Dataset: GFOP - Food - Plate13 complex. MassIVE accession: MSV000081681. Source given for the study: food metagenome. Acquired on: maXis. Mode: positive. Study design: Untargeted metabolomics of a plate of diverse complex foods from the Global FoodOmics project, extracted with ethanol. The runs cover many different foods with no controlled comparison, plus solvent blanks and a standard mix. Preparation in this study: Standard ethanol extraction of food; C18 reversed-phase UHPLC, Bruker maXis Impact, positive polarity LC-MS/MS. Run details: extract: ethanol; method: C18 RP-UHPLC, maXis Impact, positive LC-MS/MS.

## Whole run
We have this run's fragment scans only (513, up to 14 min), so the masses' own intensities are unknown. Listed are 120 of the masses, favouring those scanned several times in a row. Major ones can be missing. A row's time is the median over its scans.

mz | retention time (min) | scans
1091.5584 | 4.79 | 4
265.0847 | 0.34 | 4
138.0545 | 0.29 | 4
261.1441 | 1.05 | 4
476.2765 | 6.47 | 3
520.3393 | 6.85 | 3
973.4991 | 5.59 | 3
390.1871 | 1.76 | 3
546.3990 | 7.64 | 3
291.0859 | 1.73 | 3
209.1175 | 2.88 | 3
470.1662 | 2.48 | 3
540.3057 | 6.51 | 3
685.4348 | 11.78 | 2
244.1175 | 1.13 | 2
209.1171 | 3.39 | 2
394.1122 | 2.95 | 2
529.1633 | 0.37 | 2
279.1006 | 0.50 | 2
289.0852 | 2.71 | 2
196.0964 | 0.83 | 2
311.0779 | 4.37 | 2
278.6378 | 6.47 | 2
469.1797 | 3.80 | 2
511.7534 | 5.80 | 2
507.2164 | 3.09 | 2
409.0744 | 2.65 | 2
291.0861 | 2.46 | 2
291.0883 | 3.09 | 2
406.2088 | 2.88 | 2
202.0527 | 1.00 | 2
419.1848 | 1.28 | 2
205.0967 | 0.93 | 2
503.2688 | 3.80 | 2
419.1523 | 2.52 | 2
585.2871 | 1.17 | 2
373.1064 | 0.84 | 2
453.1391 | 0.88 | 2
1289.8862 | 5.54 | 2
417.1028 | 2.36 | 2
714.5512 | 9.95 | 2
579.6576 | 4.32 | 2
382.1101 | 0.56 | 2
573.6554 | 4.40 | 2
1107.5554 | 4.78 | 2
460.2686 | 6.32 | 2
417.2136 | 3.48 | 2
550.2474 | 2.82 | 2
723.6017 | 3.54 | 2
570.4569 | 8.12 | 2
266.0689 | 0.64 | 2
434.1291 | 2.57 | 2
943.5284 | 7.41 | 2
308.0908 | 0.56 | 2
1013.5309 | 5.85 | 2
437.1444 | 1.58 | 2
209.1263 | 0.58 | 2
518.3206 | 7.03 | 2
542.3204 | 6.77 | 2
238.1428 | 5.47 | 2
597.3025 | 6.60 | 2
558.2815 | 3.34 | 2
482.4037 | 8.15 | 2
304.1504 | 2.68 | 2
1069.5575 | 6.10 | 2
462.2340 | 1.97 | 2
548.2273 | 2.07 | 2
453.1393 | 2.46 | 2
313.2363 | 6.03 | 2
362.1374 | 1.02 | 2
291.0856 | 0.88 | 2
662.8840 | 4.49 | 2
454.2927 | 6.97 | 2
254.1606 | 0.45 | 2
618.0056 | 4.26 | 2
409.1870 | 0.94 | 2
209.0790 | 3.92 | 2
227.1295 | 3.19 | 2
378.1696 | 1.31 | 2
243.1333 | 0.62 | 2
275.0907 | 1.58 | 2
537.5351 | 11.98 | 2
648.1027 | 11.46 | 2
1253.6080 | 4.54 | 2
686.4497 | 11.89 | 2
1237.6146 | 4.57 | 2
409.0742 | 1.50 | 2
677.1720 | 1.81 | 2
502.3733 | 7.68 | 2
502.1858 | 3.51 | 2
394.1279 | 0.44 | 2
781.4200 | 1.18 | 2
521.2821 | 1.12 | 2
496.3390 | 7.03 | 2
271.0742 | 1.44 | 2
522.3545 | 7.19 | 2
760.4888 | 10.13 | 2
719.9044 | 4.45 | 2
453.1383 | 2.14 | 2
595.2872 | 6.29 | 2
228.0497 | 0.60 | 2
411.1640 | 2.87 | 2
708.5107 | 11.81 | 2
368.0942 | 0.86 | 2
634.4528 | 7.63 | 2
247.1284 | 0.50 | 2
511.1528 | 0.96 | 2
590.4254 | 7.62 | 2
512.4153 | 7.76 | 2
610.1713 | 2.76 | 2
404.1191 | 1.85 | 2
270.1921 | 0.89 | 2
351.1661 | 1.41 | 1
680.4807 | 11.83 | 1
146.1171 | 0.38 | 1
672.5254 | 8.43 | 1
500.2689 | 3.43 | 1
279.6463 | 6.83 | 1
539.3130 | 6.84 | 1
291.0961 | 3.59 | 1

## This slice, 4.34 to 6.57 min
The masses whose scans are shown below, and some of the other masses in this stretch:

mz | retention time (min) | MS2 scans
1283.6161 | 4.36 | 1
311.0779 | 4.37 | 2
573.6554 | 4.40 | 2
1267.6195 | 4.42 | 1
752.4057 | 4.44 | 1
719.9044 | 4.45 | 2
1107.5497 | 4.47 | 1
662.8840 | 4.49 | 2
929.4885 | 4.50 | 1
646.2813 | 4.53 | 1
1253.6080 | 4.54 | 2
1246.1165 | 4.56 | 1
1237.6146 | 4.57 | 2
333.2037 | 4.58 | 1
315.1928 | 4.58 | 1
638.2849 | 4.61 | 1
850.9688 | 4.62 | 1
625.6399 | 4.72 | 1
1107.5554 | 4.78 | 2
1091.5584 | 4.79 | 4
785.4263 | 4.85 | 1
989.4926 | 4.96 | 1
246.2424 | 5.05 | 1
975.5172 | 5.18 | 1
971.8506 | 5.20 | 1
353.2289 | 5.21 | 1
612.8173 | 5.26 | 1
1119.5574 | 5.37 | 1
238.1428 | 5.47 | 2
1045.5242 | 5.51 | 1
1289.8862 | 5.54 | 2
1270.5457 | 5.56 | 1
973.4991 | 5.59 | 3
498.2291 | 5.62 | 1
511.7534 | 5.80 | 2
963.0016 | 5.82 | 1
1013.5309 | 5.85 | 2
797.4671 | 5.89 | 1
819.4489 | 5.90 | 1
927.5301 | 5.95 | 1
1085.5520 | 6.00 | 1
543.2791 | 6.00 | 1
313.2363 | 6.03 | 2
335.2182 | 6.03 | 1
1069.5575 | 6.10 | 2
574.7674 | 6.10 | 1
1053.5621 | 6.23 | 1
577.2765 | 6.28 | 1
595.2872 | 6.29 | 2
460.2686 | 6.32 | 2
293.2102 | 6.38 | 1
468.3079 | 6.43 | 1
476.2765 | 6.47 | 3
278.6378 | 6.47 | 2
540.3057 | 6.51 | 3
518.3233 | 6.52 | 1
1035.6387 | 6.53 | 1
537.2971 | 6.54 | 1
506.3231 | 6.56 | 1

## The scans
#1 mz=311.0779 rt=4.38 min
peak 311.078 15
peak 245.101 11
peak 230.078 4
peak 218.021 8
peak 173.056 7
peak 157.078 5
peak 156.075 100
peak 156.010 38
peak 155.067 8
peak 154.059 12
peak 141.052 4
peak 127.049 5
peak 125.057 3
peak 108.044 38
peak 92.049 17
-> Likely Sulfadimethoxine, COc1cc(NS(=O)(=O)c2ccc(N)cc2)nc(OC)n1 (C12H14N4O4S, [M+H]+). Much of the strong signal is not assigned to this ion.

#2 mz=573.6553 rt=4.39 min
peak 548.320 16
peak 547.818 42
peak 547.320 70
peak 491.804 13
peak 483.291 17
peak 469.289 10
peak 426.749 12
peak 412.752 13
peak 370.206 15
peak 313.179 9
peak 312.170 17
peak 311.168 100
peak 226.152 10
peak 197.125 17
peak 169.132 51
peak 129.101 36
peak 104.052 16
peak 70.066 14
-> Small ions: 70.066 C4H8N+.

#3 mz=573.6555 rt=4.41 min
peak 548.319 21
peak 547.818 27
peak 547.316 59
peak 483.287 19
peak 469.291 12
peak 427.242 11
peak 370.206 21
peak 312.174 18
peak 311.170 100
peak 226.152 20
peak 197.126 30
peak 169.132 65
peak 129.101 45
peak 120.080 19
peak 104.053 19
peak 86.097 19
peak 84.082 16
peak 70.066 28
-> Small ions: 120.080 C8H10N+, 86.097 C5H12N+, 84.082 C5H10N+, 70.066 C4H8N+.

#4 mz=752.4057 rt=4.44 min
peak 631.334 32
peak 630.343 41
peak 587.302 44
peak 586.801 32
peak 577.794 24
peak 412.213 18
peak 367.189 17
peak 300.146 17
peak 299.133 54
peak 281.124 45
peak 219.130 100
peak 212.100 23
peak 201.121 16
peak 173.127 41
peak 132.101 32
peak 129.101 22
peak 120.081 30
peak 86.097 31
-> Small ions: 120.081 C8H10N+, 86.097 C5H12N+.

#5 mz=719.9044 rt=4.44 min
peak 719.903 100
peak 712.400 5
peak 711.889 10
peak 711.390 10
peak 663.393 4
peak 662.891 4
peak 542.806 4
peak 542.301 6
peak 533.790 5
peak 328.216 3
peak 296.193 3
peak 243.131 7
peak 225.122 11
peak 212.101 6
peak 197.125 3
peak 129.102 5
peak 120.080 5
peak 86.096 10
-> Small ions: 129.102 C6H13N2O+, 120.080 C8H10N+, 86.096 C5H12N+.

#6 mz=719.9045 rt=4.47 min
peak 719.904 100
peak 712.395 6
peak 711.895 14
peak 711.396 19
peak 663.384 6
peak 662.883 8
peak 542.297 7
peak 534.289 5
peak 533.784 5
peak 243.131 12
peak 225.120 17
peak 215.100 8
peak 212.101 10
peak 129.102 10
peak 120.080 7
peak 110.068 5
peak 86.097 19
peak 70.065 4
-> Small ions: 86.097 C5H12N+, 70.065 C4H8N+.

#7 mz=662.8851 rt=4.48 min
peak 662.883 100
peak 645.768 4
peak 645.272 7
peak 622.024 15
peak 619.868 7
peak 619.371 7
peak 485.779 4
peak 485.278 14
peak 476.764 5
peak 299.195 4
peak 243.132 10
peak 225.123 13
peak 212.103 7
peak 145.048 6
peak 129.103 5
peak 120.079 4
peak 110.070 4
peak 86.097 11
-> Small ions: 129.103 C6H13N2O+, 86.097 C5H12N+.

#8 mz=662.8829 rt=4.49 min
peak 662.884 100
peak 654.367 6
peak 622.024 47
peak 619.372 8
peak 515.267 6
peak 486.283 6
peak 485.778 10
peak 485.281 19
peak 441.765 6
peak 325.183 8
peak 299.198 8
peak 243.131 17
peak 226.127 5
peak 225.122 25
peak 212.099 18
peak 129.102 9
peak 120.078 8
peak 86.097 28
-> Small ions: 86.097 C5H12N+.

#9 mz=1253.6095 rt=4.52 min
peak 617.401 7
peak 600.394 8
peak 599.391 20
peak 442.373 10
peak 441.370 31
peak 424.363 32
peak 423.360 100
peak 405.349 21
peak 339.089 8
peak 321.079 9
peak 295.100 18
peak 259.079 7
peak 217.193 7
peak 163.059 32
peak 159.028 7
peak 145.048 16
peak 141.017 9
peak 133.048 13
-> [M+H]+ of C59H96O28; a weak lead is CC1(C)CC(OC2OCC(O)C(O)C2OC2OC(CO)C(O)C(O)C2O)C2(C)CCC3(C)C(=CCC4C5(C)CCC(OC6OC(C(=O)O)C(O)C(O)C6OC6OC(CO)C(O)C(O)C6OC6OC(CO)C(O)C(O)C6O)C(C)(CO)C5CCC43C)C2C1 or something close to it.
Fragment ions:
441.370 = C30H49O2+
423.360 = C30H47O+
405.349 = C30H45+
339.089 = C12H19O11+
321.079 = C12H17O10+
295.100 = C11H19O9+
217.193 = C16H25+
163.059 = C6H11O5+
159.028 = C6H7O5+
145.048 = C6H9O4+
141.017 = C6H5O4+
133.048 = C5H9O4+

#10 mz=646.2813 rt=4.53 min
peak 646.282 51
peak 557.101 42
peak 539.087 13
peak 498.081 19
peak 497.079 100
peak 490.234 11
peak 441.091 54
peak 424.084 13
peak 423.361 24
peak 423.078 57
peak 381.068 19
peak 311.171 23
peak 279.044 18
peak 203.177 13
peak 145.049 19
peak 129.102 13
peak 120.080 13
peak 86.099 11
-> Small ions: 120.080 C8H10N+.

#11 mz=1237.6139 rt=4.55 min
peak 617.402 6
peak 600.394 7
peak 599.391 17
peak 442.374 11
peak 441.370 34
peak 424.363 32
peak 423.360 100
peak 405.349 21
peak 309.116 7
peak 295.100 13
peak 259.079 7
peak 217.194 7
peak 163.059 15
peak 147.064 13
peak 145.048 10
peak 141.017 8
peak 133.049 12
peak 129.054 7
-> Likely formula C59H96O27 ([M+H]+, ion C59H97O27+).
Possible structures for C59H96O27 [M+H]+ (probability):
CC1OC(OC2C(OC3C(C(=O)O)OC(OC4CCC5(C)C(CCC6(C)C5CCC57OCC8(CCC(C)(C)CC85)C(O)CC67C)C4(C)C)C(OC4OC(CO)C(OC5OC(CO)C(O)C5O)C(O)C4O)C3O)OC(CO)C(O)C2O)C(O)C(O)C1O (0.07)
CC1OC(OC2C(OC3C(O)C(C(=O)O)OC(OC4CCC5(C)C(CCC6(C)C5CCC57OCC8(CCC(C)(C)CC85)C(O)CC67C)C4(C)C)C3OC3OC(CO)C(OC4OCC(O)C(O)C4O)C(O)C3O)OC(CO)C(O)C2O)C(O)C(O)C1O (0.06)
CC1OC(OC2C(OC3C(OC4CCC5(C)C(CCC6(C)C5CC=C5C7CC(C)(C)CC(OC8OCC(O)C(O)C8OC8OC(CO)C(O)C(O)C8O)C7(C)CCC56C)C4(C)CO)OC(C(=O)O)C(O)C3O)OC(CO)C(O)C2O)C(O)C(O)C1O (0.04)
none of these (0.83)
Fragment ions:
441.370 = C30H49O2+
423.360 = C30H47O+
405.349 = C30H45+
309.116 = C12H21O9+
295.100 = C11H19O9+
259.079 = C11H15O7+
217.194 = C16H25+
163.059 = C6H11O5+
147.064 = C6H11O4+
145.048 = C6H9O4+
141.017 = C6H5O4+
133.049 = C5H9O4+
129.054 = C6H9O3+

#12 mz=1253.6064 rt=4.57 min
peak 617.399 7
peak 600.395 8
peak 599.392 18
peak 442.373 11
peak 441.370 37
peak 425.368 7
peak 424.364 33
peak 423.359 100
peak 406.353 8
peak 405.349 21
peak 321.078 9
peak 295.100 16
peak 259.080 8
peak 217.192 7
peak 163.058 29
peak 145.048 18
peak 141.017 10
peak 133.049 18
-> [M+H]+ of C59H96O28; a weak lead is CC1(C)CC(OC2OCC(O)C(O)C2OC2OC(CO)C(O)C(O)C2O)C2(C)CCC3(C)C(=CCC4C5(C)CCC(OC6OC(C(=O)O)C(O)C(O)C6OC6OC(CO)C(O)C(O)C6OC6OC(CO)C(O)C(O)C6O)C(C)(CO)C5CCC43C)C2C1 or something close to it.
Fragment ions:
441.370 = C30H49O2+
423.359 = C30H47O+
405.349 = C30H45+
259.080 = C11H15O7+
145.048 = C6H9O4+
141.017 = C6H5O4+
133.049 = C5H9O4+

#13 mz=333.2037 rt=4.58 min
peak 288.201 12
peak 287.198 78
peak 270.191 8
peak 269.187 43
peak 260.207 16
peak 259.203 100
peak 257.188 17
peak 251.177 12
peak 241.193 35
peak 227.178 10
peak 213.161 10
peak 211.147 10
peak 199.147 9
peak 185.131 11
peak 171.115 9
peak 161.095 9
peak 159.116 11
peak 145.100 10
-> Tentative formulas, best first: C18H30NaO4+ 0.17. Neutral losses: CH2O2 to 287.198, CH2O2 + H2O to 269.187, C2H2O3 to 259.203. Small ions: 145.100 C11H13+.

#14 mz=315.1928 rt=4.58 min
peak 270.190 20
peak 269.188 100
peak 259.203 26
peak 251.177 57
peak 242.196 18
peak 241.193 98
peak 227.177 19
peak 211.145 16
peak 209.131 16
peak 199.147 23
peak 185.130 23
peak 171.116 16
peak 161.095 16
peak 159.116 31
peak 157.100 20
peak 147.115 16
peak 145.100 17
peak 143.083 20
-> Ion formula probably C18H28NaO3+. This ion alone may not settle the call.
Fragment ions:
269.188 = C17H26NaO+ (CH2O2 lost)
259.203 = C16H28NaO+ (C2O2 lost)
199.147 = C15H19+
171.116 = C13H15+
161.095 = C11H13O+ (C7H15NaO2 lost)
159.116 = C12H15+ (C6H13NaO3 lost)

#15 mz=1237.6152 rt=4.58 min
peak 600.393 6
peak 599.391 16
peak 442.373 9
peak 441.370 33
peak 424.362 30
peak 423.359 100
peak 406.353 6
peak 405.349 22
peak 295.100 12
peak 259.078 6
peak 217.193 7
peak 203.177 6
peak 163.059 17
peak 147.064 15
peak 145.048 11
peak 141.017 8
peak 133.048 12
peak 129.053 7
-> Unassigned.

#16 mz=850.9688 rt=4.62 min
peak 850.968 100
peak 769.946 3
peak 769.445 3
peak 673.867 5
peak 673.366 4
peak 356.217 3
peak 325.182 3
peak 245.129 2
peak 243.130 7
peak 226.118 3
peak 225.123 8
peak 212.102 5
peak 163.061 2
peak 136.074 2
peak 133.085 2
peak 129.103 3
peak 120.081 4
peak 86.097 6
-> Small ions: 129.103 C6H13N2O+, 120.081 C8H10N+, 86.097 C5H12N+.

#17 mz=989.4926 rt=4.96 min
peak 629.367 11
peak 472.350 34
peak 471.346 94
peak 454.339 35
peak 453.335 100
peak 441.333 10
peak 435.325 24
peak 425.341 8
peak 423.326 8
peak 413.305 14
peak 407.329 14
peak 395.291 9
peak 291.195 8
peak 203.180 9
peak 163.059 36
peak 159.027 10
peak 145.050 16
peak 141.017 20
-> [M+H]+ of C48H76O21; a weak lead is CC1(C)CCC2(C(=O)OC3OC(CO)C(O)C(O)C3O)CCC3(C)C(=CCC4C5(C)CC(O)C(OC6OC(C(=O)O)C(O)C(O)C6OC6OC(CO)C(O)C(O)C6O)C(C)(CO)C5CCC43C)C2C1 or something close to it.
Fragment ions:
629.367 = C36H53O9+
471.346 = C30H47O4+
453.335 = C30H45O3+
441.333 = C29H45O3+
435.325 = C30H43O2+
425.341 = C29H45O2+
423.326 = C29H43O2+
413.305 = C27H41O3+
407.329 = C29H43O+
291.195 = C18H27O3+
203.180 = C15H23+
163.059 = C6H11O5+
145.050 = C6H9O4+

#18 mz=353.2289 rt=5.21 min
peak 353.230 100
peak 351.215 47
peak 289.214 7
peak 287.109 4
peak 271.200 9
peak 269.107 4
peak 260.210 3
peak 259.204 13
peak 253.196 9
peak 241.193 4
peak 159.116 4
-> Ion formula probably C18H34NaO5+.

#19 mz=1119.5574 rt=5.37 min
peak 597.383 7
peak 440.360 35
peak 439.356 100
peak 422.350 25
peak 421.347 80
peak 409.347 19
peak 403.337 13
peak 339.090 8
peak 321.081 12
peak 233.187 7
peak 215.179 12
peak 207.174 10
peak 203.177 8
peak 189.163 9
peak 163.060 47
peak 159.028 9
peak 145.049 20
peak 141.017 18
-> [M+H]+ of C54H86O24; a weak lead is CC1(C)CCC2(C(=O)OC3OC(CO)C(O)C(O)C3O)CCC3(C)C(=CCC4C5(C)CCC(OC6OC(C(=O)O)C(O)C(O)C6OC6OC(CO)C(OC7OC(CO)C(O)C(O)C7O)C(O)C6O)C(C)(C)C5CCC43C)C2C1 or something close to it.
Fragment ions:
439.356 = C30H47O2+
421.347 = C30H45O+
409.347 = C29H45O+
403.337 = C30H43+
339.090 = C12H19O11+
321.081 = C12H17O10+
215.179 = C16H23+
207.174 = C14H23O+
189.163 = C14H21+
163.060 = C6H11O5+
159.028 = C6H7O5+
145.049 = C6H9O4+
141.017 = C6H5O4+

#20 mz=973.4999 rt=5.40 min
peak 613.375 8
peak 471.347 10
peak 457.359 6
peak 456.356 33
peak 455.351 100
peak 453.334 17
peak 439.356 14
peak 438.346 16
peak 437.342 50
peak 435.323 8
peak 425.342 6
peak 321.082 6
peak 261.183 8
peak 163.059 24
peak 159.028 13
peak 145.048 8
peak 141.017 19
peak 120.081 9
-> [M+H]+ of C48H76O20; a weak lead is CC1(C)CCC2(C(=O)OC3OC(CO)C(O)C(O)C3O)CCC3(C)C(=CCC4C5(C)CCC(OC6OC(C(=O)O)C(O)C(O)C6OC6OC(CO)C(O)C(O)C6O)C(C)(CO)C5CCC43C)C2C1 or something close to it.
Fragment ions:
471.347 = C30H47O4+
455.351 = C30H47O3+
453.334 = C30H45O3+
439.356 = C30H47O2+
437.342 = C30H45O2+
435.323 = C30H43O2+
425.342 = C29H45O2+
321.082 = C12H17O10+
261.183 = C17H25O2+
163.059 = C6H11O5+
159.028 = C6H7O5+
145.048 = C6H9O4+
141.017 = C6H5O4+

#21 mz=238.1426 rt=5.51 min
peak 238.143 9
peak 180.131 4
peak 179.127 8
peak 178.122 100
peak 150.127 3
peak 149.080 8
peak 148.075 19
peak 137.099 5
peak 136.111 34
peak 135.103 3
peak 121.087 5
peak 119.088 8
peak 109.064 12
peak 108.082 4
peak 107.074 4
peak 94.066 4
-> Likely formula C13H19NO3 ([M+H]+, ion C13H20NO3+). A better scan would help confirm this.
Fragment ions:
238.143 = precursor
178.122 = C11H16NO+ (C2H4O2 lost)
148.075 = C9H10NO+ (C4H10O2 lost)
109.064 = C7H9O+ (C6H11NO2 lost)

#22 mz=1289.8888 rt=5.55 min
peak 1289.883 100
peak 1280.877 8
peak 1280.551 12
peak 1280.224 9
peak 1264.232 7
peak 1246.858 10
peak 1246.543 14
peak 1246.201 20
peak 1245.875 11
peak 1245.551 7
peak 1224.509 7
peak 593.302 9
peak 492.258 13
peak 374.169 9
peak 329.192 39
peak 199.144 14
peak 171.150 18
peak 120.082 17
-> Small ions: 171.150 C9H19N2O+, 120.082 C8H10N+.

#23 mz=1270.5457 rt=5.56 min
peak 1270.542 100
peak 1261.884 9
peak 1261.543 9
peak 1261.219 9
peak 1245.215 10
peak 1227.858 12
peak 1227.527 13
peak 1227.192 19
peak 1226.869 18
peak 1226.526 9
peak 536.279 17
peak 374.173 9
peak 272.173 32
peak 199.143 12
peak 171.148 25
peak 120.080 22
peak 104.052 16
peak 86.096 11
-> Small ions: 120.080 C8H10N+, 86.096 C5H12N+.

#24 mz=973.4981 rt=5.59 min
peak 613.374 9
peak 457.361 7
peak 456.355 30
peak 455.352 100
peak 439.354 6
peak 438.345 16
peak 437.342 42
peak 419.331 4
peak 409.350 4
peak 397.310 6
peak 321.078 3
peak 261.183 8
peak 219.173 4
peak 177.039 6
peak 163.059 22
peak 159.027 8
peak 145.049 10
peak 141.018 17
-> [M+H]+ of C48H76O20; a weak lead is CC1(C)CCC2(C(=O)OC3OC(CO)C(O)C(O)C3O)CCC3(C)C(=CCC4C5(C)CCC(OC6OC(C(=O)O)C(O)C(O)C6OC6OC(CO)C(O)C(O)C6O)C(C)(CO)C5CCC43C)C2C1 or something close to it.
Fragment ions:
455.352 = C30H47O3+
439.354 = C30H47O2+
437.342 = C30H45O2+
397.310 = C27H41O2+
261.183 = C17H25O2+
177.039 = C6H9O6+
163.059 = C6H11O5+
145.049 = C6H9O4+
141.018 = C6H5O4+

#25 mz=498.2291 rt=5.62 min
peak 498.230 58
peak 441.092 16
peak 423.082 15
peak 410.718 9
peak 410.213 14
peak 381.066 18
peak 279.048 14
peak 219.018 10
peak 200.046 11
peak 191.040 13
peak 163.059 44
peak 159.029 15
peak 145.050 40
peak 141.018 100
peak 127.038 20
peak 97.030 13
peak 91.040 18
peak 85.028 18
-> Small ions: 85.028 C4H5O2+.

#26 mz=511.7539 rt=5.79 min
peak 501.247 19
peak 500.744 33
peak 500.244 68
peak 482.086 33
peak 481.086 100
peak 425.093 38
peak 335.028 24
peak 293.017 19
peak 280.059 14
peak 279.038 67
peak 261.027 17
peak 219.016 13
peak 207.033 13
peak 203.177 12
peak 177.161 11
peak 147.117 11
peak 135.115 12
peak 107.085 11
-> Small ions: 147.117 C11H15+, 107.085 C8H11+.

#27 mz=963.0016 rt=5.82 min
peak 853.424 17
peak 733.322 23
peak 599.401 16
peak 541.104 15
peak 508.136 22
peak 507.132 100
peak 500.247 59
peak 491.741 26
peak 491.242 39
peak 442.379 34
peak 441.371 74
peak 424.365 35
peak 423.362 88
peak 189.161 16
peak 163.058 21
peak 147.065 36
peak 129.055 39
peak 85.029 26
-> Small ions: 85.029 C4H5O2+.

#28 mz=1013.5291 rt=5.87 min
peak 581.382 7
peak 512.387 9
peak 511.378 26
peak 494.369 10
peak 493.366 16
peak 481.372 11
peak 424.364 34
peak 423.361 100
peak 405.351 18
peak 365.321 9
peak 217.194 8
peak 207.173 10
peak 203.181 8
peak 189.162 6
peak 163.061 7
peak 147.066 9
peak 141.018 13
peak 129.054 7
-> Likely formula C51H80O20 ([M+H]+, ion C51H81O20+). Likely class: Prenol lipids.
Possible structures for C51H80O20 [M+H]+ (probability):
CC1OC(OC2C(OC3C(OC4CCC5(C)C(CCC6(C)C5CC=C5C7CC(C)(C)CC(OC=CC(=O)O)C7(C)CCC56C)C4(C)CO)OC(C(=O)O)C(O)C3O)OC(CO)C(O)C2O)C(O)C(O)C1O (0.45)
none of these (0.55)
Fragment ions:
581.382 = C36H53O6+
511.378 = C33H51O4+
493.366 = C33H49O3+
481.372 = C25H53O8+
423.361 = C30H47O+
405.351 = C30H45+
365.321 = C27H41+
217.194 = C16H25+
207.173 = C14H23O+
203.181 = C15H23+
189.162 = C14H21+
147.066 = C6H11O4+
141.018 = C6H5O4+
129.054 = C6H9O3+

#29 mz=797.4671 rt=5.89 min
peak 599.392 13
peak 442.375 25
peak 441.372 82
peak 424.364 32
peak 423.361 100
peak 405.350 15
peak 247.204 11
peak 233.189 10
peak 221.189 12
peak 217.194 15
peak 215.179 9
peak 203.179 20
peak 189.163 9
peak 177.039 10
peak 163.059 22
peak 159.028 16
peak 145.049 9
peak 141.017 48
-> [M+H]+ of C42H68O14; a weak lead is Soyasaponin III, CC1(C)CC(O)C2(C)CCC3(C)C(=CCC4C5(C)CCC(OC6OC(C(=O)O)C(O)C(O)C6OC6OC(CO)C(O)C(O)C6O)C(C)(CO)C5CCC43C)C2C1 or something close to it. Likely class: Prenol lipids.
Fragment ions:
599.392 = C36H55O7+ (C6H14O7 lost)
441.372 = C30H49O2+
423.361 = C30H47O+
405.350 = C30H45+
247.204 = C17H27O+
233.189 = C16H25O+
221.189 = C15H25O+
217.194 = C16H25+
215.179 = C16H23+
203.179 = C15H23+
189.163 = C14H21+
177.039 = C6H9O6+
163.059 = C6H11O5+
159.028 = C6H7O5+
145.049 = C6H9O4+
141.017 = C6H5O4+

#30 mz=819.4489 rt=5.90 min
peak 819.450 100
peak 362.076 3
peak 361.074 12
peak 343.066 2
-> Appears at about the same time as scan 29, and the two masses fit one molecule, C42H68O14, as [M+H]+ there and [M+Na]+ here. [M+Na]+ of C42H68O14; a weak lead is Soyasaponin III, CC1(C)CC(O)C2(C)CCC3(C)C(=CCC4C5(C)CCC(OC6OC(C(=O)O)C(O)C(O)C6OC6OC(CO)C(O)C(O)C6O)C(C)(CO)C5CCC43C)C2C1 or something close to it. Likely class: Prenol lipids.
Fragment ions:
819.450 = precursor
343.066 = C14H15O10+

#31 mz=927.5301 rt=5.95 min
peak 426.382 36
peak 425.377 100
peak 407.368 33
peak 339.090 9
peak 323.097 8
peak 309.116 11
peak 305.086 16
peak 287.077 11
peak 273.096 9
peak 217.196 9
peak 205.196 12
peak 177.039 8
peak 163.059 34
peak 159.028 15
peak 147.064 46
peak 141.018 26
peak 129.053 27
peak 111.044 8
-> Likely formula C48H78O17 ([M+H]+, ion C48H79O17+). Likely class: Organooxygen compounds.
Fragment ions:
425.377 = C30H49O+
407.368 = C30H47+
339.090 = C12H19O11+
323.097 = C12H19O10+
309.116 = C12H21O9+
305.086 = C12H17O9+
287.077 = C12H15O8+
273.096 = C12H17O7+
217.196 = C16H25+
205.196 = C15H25+
177.039 = C6H9O6+
163.059 = C6H11O5+
159.028 = C6H7O5+
147.064 = C6H11O4+
141.018 = C6H5O4+
111.044 = C6H7O2+

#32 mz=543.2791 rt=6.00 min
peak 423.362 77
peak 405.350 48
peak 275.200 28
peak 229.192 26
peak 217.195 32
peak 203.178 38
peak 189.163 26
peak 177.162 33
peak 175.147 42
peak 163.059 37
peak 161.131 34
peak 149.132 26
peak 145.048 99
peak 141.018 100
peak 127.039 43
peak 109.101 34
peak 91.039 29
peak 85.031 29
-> Ion formula probably C27H43O11+. The call may need more than this one scan.
Possible structures for C27H42O11 [M+H]+ (probability):
Cortolone-3-glucuronide, CC12CC(OC3OC(C(=O)O)C(O)C(O)C3O)CCC1CCC1C2C(=O)CC2(C)C1CCC2(O)C(O)CO (0.15)
CC12CCC(OC3OC(C(=O)O)C(O)C(O)C3O)CC1CCC1C2C(=O)CC2(C)C1CCC2(O)C(O)CO (0.09)
none of these (0.76)
Fragment ions:
275.200 = C18H27O2+
217.195 = C16H25+
203.178 = C15H23+
189.163 = C14H21+
177.162 = C13H21+
163.059 = C6H11O5+
161.131 = C12H17+
149.132 = C11H17+
141.018 = C6H5O4+
127.039 = C6H7O3+
109.101 = C8H13+
91.039 = C3H7O3+

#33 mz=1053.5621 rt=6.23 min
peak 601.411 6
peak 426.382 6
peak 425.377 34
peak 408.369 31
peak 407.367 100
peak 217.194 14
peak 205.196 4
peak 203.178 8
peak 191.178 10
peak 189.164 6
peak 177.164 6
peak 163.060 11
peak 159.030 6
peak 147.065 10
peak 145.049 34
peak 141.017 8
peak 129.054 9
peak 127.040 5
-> [M+H-2H2O]+ of C54H88O22; a weak lead is CC1OC(OC2C(OC3C(OC4CCC5(C)C(CCC6(C)C5CC=C5C7CC(C)(C)CC(O)C7(C)CCC56C)C4(C)C)OC(C(=O)O)C(O)C3O)OC(CO)C(O)C2OC2OC(CO)C(O)C(O)C2O)C(O)C(O)C1O or something close to it.
Possible structures for C54H88O22 [M+H-2H2O]+ (probability):
CC1OC(OC2C(OC3C(OC4CCC5(C)C(CCC6(C)C5CC=C5C7CC(C)(C)CC(O)C7(C)CCC56C)C4(C)C)OC(C(=O)O)C(O)C3O)OC(CO)C(O)C2OC2OC(CO)C(O)C(O)C2O)C(O)C(O)C1O (0.08)
CC1OC(OC2C(OC3C(OC4CCC5(C)C(CCC6(C)C5CC=C5C7CC(C)(C)CC(OC8OC(CO)C(O)C(O)C8O)C7(C)CCC56C)C4(C)C)OC(C(=O)O)C(O)C3O)OC(CO)C(O)C2O)C(O)C(O)C1O (0.05)
none of these (0.87)
Fragment ions:
425.377 = C30H49O+
407.367 = C30H47+
217.194 = C16H25+
205.196 = C15H25+
203.178 = C15H23+
191.178 = C14H23+
189.164 = C14H21+
177.164 = C13H21+
163.060 = C6H11O5+
159.030 = C6H7O5+
147.065 = C6H11O4+
145.049 = C6H9O4+
141.017 = C6H5O4+
129.054 = C6H9O3+

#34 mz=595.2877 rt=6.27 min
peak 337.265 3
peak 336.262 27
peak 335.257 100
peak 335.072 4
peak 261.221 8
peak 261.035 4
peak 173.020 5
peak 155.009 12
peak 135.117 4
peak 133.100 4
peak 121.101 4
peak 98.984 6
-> Likely the lipid LPI 18:3 (C27H47O12P, [M+H]+).
Fragment ions:
335.257 = C21H35O3+
261.221 = C18H29O+
261.035 = C6H14O9P+
173.020 = C3H10O6P+
155.009 = C3H8O5P+
135.117 = C10H15+
121.101 = C9H13+
98.984 = H4O4P+

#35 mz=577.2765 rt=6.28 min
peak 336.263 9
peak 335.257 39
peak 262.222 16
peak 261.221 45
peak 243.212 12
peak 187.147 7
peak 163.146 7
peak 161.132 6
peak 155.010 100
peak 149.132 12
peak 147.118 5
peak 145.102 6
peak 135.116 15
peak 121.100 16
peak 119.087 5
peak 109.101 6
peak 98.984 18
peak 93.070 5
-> Elutes with scan 34, and together they fit one molecule, C27H47O12P, as [M+H]+ there and [M+H-H2O]+ here. So this ion is probably C27H46O11P+.
Fragment ions:
335.257 = C21H35O3+
261.221 = C18H29O+
243.212 = C18H27+
187.147 = C14H19+
161.132 = C12H17+
155.010 = C3H8O5P+
149.132 = C11H17+
135.116 = C10H15+
109.101 = C8H13+
98.984 = H4O4P+
93.070 = C7H9+

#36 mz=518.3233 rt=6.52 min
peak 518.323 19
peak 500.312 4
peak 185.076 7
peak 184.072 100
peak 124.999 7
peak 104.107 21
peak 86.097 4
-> lysophosphatidylcholine; LPC 18:3; C26H48NO7P; [M+H]+.
Fragment ions:
518.323 = precursor
500.312 = C26H47NO6P+ (H2O lost)
184.072 = C5H15NO4P+
124.999 = C2H6O4P+
104.107 = C5H14NO+
86.097 = C5H12N+

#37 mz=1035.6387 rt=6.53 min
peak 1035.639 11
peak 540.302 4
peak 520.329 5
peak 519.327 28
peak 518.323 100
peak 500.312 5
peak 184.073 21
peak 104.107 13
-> Appears at about the same time as scan 36, and together they fit one molecule, C26H48NO7P, as [M+H]+ there and [2M+H]+ here. Likely the lipid LPC 18:3 (C26H48NO7P, [2M+H]+). This ion alone may not settle the call.
Fragment ions:
1035.639 = precursor
184.073 = C5H15NO4P+
104.107 = C5H14NO+

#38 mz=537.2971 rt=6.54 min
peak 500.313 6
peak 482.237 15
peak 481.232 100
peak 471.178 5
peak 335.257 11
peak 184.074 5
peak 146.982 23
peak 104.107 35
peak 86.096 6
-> Small ions: 104.107 C5H14NO+, 86.096 C5H12N+.

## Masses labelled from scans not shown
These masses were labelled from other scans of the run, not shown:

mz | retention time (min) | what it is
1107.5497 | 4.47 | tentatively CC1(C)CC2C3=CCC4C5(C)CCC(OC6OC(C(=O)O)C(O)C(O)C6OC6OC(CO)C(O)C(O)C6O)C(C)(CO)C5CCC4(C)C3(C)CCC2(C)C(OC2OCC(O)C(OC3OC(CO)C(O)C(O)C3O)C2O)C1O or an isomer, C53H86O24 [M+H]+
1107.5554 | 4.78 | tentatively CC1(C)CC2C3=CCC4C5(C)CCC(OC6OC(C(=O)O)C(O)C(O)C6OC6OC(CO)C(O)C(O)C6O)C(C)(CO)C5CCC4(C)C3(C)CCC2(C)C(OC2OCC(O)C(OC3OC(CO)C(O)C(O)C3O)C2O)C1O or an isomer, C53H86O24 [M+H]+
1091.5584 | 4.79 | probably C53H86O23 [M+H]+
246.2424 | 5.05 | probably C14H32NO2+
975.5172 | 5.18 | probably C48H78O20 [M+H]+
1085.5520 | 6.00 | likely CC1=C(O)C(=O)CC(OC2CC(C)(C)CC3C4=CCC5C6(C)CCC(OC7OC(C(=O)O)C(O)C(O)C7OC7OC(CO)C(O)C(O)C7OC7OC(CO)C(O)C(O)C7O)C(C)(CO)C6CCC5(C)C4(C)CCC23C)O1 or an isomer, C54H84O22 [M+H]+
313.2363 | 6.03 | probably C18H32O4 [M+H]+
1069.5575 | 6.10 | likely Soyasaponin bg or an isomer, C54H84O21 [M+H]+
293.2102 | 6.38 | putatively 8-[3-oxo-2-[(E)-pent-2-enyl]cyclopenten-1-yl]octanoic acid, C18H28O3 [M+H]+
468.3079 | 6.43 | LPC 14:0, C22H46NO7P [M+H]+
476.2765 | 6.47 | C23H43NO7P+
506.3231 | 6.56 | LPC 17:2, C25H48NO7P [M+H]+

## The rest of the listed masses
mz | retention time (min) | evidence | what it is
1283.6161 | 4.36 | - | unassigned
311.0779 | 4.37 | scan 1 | likely Sulfadimethoxine, C12H14N4O4S [M+H]+ (the spectrum may be mixed), often an added standard
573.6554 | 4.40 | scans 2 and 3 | unassigned
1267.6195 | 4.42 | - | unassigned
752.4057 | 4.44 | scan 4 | unassigned
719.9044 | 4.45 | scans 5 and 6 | unassigned
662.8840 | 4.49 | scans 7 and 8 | unassigned
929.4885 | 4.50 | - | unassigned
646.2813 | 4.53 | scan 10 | unassigned
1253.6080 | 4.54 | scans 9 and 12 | tentatively CC1(C)CC(OC2OCC(O)C(O)C2OC2OC(CO)C(O)C(O)C2O)C2(C)CCC3(C)C(=CCC4C5(C)CCC(OC6OC(C(=O)O)C(O)C(O)C6OC6OC(CO)C(O)C(O)C6OC6OC(CO)C(O)C(O)C6O)C(C)(CO)C5CCC43C)C2C1 or an isomer, C59H96O28 [M+H]+
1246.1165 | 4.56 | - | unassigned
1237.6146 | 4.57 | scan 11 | probably C59H96O27 [M+H]+
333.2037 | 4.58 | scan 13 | unassigned
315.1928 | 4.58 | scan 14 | tentatively C18H28NaO3+
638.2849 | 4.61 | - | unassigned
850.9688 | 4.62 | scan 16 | unassigned
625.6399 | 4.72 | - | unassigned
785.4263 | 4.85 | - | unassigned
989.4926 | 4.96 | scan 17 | tentatively CC1(C)CCC2(C(=O)OC3OC(CO)C(O)C(O)C3O)CCC3(C)C(=CCC4C5(C)CC(O)C(OC6OC(C(=O)O)C(O)C(O)C6OC6OC(CO)C(O)C(O)C6O)C(C)(CO)C5CCC43C)C2C1 or an isomer, C48H76O21 [M+H]+
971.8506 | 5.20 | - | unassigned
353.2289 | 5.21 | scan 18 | tentatively C18H34NaO5+
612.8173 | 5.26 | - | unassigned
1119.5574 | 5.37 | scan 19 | tentatively CC1(C)CCC2(C(=O)OC3OC(CO)C(O)C(O)C3O)CCC3(C)C(=CCC4C5(C)CCC(OC6OC(C(=O)O)C(O)C(O)C6OC6OC(CO)C(OC7OC(CO)C(O)C(O)C7O)C(O)C6O)C(C)(C)C5CCC43C)C2C1 or an isomer, C54H86O24 [M+H]+
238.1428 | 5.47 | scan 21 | probably C13H19NO3 [M+H]+
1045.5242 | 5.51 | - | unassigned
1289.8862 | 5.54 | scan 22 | unassigned
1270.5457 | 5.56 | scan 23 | unassigned
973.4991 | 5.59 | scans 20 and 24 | tentatively CC1(C)CCC2(C(=O)OC3OC(CO)C(O)C(O)C3O)CCC3(C)C(=CCC4C5(C)CCC(OC6OC(C(=O)O)C(O)C(O)C6OC6OC(CO)C(O)C(O)C6O)C(C)(CO)C5CCC43C)C2C1 or an isomer, C48H76O20 [M+H]+
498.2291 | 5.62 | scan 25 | unassigned
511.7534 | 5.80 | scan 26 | unassigned
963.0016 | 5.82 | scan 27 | unassigned
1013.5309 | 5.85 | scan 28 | probably C51H80O20 [M+H]+
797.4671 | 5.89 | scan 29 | tentatively Soyasaponin III or an isomer, C42H68O14 [M+H]+
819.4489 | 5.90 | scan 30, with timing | probably [M+Na]+ of the molecule that gives 797.4671 (tentatively Soyasaponin III or an isomer)
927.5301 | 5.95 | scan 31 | probably C48H78O17 [M+H]+
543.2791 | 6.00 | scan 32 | tentatively C27H43O11+
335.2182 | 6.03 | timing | probably [M+Na]+ of the molecule that gives 313.2363 (C18H32O4)
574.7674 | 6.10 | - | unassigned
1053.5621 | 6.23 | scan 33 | tentatively CC1OC(OC2C(OC3C(OC4CCC5(C)C(CCC6(C)C5CC=C5C7CC(C)(C)CC(O)C7(C)CCC56C)C4(C)C)OC(C(=O)O)C(O)C3O)OC(CO)C(O)C2OC2OC(CO)C(O)C(O)C2O)C(O)C(O)C1O or an isomer, C54H88O22 [M+H-2H2O]+
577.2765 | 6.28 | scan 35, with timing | probably [M+H-H2O]+ of the molecule that gives 595.2872 (likely LPI 18:3)
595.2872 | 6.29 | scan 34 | likely LPI 18:3, C27H47O12P [M+H]+
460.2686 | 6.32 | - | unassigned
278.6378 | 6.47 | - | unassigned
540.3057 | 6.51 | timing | probably [M+Na]+ of the molecule that gives 518.3233 (LPC 18:3)
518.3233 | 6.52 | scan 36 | LPC 18:3, C26H48NO7P [M+H]+
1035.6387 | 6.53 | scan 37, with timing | probably [2M+H]+ of the molecule that gives 518.3233 (LPC 18:3)
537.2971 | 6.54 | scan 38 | unassigned

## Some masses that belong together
- At 5.89 min, 2 masses probably come from one molecule, tentatively Soyasaponin III or an isomer (C42H68O14): 797.4671 [M+H]+ and 819.4489 [M+Na]+.
- At 6.03 min, 2 masses probably come from one molecule, C18H32O4: 313.2363 [M+H]+ and 335.2182 [M+Na]+.
- At 6.29 min, 2 masses probably come from one molecule, likely LPI 18:3 (C27H47O12P): 595.2872 [M+H]+ and 577.2765 [M+H-H2O]+.
- At 6.52 min, 3 masses probably come from one molecule, LPC 18:3 (C26H48NO7P): 518.3233 [M+H]+, 540.3057 [M+Na]+ and 1035.6387 [2M+H]+.